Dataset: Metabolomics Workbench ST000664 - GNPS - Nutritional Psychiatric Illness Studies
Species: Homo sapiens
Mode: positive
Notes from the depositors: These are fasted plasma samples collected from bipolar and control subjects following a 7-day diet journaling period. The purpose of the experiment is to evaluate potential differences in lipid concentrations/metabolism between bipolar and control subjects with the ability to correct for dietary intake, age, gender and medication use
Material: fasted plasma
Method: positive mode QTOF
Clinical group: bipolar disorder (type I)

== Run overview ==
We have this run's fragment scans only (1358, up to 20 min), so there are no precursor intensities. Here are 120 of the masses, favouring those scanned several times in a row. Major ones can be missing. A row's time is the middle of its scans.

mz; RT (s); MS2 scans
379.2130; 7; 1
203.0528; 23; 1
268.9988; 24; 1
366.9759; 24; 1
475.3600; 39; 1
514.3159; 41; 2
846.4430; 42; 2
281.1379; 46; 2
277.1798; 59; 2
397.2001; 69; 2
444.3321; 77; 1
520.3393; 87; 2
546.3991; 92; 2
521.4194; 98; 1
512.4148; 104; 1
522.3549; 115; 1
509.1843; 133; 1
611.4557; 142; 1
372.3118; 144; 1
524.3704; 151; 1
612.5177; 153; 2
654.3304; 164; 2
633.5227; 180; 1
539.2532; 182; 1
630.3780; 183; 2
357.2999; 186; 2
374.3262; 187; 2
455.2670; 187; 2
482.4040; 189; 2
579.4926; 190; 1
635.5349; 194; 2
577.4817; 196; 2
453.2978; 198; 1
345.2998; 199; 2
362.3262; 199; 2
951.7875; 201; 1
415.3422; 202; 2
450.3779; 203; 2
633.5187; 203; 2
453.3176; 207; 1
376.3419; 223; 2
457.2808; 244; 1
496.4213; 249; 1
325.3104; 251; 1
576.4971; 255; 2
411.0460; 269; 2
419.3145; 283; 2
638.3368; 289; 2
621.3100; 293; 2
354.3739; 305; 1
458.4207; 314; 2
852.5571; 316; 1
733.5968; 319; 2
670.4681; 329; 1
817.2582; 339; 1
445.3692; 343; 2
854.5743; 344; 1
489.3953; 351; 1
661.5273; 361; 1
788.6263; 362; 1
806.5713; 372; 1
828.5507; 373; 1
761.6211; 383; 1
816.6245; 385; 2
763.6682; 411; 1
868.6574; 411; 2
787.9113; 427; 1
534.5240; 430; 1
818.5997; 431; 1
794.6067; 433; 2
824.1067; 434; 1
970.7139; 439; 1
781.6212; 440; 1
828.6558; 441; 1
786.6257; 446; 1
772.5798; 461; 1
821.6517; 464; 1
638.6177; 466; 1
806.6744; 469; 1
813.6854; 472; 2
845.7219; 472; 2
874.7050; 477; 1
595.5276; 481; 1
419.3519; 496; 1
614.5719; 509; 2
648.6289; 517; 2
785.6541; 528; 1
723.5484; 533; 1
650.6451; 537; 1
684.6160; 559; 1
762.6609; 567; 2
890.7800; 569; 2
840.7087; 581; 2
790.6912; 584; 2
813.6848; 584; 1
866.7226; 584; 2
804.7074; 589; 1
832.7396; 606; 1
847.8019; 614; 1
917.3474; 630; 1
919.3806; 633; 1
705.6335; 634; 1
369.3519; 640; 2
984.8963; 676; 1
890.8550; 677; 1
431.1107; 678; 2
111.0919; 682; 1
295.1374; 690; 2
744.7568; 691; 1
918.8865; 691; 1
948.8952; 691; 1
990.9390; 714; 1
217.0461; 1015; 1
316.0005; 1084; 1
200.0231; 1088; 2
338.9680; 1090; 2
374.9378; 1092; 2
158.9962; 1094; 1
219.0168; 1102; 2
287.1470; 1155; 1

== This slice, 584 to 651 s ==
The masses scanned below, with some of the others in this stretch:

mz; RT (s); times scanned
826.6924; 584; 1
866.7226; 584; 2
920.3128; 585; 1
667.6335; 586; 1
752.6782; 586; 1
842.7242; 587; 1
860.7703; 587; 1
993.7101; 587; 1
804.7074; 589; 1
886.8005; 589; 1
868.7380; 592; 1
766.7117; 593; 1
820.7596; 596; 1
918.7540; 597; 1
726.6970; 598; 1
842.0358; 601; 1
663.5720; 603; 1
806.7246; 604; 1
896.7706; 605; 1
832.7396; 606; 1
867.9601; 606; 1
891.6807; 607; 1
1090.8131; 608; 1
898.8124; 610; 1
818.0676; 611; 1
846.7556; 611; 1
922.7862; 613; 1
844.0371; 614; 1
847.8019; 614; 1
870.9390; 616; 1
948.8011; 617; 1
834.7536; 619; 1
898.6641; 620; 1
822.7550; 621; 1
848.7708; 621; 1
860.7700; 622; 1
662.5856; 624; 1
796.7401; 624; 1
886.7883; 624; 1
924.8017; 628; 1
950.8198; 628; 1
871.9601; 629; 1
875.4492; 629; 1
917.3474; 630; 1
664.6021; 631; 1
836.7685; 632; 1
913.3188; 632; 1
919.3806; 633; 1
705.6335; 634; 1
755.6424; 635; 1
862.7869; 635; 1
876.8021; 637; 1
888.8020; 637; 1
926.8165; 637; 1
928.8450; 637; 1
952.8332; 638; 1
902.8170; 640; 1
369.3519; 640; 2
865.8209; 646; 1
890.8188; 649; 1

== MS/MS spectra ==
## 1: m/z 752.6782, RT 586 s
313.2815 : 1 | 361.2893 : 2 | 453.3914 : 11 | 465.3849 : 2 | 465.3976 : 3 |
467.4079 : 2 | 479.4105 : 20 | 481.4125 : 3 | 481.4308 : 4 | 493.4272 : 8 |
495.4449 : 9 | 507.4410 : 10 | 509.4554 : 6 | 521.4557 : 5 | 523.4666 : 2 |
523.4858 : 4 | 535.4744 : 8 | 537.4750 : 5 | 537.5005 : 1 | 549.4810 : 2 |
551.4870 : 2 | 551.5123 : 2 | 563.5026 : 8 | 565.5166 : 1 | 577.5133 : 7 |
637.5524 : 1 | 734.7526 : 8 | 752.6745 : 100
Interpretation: Composition C46H90NO6+; not identified further. Class: Glycerolipids.

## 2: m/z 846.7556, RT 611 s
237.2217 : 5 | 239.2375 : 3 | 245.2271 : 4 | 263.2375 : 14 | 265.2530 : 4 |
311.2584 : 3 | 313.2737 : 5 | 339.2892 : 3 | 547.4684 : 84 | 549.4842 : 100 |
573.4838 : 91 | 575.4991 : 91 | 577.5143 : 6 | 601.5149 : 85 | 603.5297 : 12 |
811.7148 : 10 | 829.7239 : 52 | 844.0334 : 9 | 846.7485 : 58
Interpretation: Lipid: TG 50:3 (C53H96O6, [M+NH4]+).

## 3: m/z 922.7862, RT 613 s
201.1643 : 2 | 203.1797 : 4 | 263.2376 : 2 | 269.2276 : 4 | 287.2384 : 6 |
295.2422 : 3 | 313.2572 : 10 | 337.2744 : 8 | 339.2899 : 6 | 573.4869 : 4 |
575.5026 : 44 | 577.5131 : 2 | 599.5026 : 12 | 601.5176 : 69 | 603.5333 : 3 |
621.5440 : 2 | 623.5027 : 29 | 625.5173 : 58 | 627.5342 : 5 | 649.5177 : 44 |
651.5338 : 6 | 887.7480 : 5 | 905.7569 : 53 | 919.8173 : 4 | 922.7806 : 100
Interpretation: Level 3: TG 56:7 | C59H100O6 | [M+NH4]+. Sum composition; the individual chains are not resolved.

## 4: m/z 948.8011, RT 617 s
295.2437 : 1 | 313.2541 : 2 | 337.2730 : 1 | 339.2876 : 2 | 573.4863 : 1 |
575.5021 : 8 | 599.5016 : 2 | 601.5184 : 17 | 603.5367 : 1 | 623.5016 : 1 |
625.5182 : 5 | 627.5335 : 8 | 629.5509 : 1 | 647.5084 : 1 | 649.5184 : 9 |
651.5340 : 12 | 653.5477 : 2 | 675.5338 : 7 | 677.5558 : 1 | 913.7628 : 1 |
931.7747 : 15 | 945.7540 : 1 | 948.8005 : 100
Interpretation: Level 3: TG 58:8 | C61H102O6 | [M+NH4]+.

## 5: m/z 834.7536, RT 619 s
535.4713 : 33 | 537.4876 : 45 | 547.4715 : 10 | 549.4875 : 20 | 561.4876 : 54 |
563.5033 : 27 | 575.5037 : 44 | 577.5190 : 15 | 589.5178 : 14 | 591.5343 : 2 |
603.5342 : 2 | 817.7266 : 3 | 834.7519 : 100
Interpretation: triacylglycerol; TG 49:2; C52H96O6; [M+NH4]+.

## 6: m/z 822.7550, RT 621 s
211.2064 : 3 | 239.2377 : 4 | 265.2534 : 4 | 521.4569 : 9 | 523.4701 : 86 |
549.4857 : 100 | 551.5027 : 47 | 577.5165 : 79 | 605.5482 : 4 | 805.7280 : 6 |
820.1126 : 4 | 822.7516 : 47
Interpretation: Level 3: TG 48:1 | C51H96O6 | [M+NH4]+.

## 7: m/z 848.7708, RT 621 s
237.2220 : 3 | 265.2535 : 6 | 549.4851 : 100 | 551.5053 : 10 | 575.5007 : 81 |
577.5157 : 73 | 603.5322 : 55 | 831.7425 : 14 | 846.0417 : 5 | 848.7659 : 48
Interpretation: [M+NH4]+ of TG 50:2, C53H98O6 (rule-based lipid annotation).

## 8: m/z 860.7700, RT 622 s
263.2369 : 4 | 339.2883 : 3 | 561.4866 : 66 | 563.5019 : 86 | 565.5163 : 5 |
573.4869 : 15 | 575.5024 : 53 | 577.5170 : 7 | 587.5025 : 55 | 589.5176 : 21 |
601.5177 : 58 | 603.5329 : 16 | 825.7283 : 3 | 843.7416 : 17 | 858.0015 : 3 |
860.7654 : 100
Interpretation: [M+NH4]+ of TG 51:3, C54H98O6 (rule-based lipid annotation).

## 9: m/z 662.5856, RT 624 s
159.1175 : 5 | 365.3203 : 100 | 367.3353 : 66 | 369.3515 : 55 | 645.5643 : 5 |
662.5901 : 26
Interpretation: [M+NH4]+ of CE 18:4, C45H72O2 (rule-based lipid annotation).

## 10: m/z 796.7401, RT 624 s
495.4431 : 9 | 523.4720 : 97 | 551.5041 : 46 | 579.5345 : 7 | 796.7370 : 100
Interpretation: triacylglycerol; TG 46:0; C49H94O6; [M+NH4]+.

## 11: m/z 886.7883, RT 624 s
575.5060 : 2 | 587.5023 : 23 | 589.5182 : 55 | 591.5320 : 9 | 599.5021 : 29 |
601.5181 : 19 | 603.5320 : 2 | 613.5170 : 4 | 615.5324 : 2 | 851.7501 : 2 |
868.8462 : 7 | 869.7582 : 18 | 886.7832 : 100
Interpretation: triacylglycerol; TG 53:4; C56H100O6; [M+NH4]+.

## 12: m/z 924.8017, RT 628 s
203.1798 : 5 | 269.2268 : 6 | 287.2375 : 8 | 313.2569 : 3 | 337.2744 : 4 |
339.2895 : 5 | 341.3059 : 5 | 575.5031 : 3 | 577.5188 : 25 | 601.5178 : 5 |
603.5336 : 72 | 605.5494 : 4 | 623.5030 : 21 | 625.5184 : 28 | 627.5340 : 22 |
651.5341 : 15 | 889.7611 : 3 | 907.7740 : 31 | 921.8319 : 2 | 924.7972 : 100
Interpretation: triacylglycerol; TG 56:6; C59H102O6; [M+NH4]+.

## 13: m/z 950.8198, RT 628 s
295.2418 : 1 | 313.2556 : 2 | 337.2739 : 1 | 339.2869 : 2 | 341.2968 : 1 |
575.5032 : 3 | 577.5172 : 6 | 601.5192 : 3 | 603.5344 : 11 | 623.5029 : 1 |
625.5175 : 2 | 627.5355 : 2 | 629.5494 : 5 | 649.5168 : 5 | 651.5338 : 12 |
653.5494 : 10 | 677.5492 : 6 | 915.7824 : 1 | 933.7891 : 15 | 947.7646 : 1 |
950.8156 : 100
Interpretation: Lipid: TG 58:7 (C61H104O6, [M+NH4]+). Sum composition; the individual chains are not resolved.

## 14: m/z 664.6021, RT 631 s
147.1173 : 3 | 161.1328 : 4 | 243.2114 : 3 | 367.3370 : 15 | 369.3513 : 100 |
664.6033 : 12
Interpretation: cholesteryl ester; CE 18:3; C45H74O2; [M+NH4]+.

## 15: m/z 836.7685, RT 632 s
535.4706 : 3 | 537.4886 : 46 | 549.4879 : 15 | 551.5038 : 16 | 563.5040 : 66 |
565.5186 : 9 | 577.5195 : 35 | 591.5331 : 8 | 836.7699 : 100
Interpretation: triacylglycerol; TG 49:1; C52H98O6; [M+NH4]+.

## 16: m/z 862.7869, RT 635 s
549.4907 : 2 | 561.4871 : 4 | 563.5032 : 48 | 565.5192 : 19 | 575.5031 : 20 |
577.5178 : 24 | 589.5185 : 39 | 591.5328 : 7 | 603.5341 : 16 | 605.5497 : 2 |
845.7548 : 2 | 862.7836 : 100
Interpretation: [M+NH4]+ of TG 51:2, C54H100O6 (rule-based lipid annotation).

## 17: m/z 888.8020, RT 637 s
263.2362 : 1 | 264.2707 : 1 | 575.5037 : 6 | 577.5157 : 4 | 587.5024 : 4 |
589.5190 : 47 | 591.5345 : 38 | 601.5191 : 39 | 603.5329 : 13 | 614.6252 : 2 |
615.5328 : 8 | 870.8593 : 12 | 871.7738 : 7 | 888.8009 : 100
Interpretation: Level 3: TG 53:3 | C56H102O6 | [M+NH4]+.

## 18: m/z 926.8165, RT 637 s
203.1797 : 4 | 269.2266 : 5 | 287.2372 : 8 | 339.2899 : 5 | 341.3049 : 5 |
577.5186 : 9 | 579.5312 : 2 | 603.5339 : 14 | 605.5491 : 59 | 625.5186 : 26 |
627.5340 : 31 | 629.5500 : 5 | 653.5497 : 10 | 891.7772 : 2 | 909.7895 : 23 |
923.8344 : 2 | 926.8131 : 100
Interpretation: Lipid: TG 56:5 (C59H104O6, [M+NH4]+).

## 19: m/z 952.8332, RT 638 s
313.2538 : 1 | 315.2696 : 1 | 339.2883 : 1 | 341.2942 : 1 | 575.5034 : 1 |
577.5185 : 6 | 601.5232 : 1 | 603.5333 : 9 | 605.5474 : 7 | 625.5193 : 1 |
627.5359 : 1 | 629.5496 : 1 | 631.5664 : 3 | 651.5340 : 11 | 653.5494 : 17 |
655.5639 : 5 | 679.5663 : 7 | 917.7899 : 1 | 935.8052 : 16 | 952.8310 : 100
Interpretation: triacylglycerol; TG 58:6; C61H106O6; [M+NH4]+.

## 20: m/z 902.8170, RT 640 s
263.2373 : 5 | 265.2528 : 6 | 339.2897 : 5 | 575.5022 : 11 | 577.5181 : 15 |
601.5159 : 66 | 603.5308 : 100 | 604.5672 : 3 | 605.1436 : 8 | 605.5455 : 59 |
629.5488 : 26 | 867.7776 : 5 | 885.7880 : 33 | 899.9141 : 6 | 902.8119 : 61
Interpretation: Level 3: TG 54:3 | C57H104O6 | [M+NH4]+. Sum composition; the individual chains are not resolved.

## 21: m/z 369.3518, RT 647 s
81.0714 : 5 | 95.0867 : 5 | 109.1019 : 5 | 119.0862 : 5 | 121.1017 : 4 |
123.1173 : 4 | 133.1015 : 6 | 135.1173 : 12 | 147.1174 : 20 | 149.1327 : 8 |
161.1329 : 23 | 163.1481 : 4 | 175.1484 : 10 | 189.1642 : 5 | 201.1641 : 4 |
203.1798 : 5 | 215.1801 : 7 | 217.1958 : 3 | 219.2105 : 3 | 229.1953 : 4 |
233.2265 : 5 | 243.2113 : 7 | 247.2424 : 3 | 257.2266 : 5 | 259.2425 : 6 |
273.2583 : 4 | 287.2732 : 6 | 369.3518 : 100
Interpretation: Composition C27H45+; not identified further. Class: Steroids and steroid derivatives.

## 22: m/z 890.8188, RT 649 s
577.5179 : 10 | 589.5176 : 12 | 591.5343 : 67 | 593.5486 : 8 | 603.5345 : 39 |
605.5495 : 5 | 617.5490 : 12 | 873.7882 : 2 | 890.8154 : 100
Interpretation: triacylglycerol; TG 53:2; C56H104O6; [M+NH4]+.

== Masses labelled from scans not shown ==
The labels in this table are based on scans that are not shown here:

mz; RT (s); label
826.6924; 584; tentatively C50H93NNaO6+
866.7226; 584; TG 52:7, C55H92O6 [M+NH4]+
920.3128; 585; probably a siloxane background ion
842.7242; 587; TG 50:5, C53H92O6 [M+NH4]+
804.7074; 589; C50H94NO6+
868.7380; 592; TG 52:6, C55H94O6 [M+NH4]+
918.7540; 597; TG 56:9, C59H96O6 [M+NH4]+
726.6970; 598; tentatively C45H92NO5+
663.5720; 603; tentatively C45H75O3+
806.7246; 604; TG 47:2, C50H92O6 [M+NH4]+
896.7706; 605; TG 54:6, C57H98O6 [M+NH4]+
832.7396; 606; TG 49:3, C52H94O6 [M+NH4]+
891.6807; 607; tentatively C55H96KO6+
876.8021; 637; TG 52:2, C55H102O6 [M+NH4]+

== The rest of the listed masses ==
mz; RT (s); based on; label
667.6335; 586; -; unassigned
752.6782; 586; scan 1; C46H90NO6+
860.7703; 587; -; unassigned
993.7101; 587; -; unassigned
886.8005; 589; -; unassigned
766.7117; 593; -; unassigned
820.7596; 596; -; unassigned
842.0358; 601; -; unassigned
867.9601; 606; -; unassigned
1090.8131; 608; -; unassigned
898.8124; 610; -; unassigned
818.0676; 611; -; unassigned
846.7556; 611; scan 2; TG 50:3, C53H96O6 [M+NH4]+
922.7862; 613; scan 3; TG 56:7, C59H100O6 [M+NH4]+
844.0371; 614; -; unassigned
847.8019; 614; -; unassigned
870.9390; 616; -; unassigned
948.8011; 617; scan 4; TG 58:8, C61H102O6 [M+NH4]+
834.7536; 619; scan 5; TG 49:2, C52H96O6 [M+NH4]+
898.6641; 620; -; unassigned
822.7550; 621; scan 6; TG 48:1, C51H96O6 [M+NH4]+
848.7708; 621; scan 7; TG 50:2, C53H98O6 [M+NH4]+
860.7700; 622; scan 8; TG 51:3, C54H98O6 [M+NH4]+
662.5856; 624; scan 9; CE 18:4, C45H72O2 [M+NH4]+
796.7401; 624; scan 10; TG 46:0, C49H94O6 [M+NH4]+
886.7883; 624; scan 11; TG 53:4, C56H100O6 [M+NH4]+
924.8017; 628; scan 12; TG 56:6, C59H102O6 [M+NH4]+
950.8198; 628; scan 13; TG 58:7, C61H104O6 [M+NH4]+
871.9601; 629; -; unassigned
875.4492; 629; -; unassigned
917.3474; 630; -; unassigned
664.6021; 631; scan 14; CE 18:3, C45H74O2 [M+NH4]+
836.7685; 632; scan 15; TG 49:1, C52H98O6 [M+NH4]+
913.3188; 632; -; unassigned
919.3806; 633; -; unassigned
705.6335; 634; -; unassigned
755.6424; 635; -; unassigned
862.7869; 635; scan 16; TG 51:2, C54H100O6 [M+NH4]+
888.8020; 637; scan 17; TG 53:3, C56H102O6 [M+NH4]+
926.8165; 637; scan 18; TG 56:5, C59H104O6 [M+NH4]+
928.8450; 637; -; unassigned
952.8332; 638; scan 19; TG 58:6, C61H106O6 [M+NH4]+
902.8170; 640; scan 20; TG 54:3, C57H104O6 [M+NH4]+
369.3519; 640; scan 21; C27H45+
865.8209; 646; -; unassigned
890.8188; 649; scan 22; TG 53:2, C56H104O6 [M+NH4]+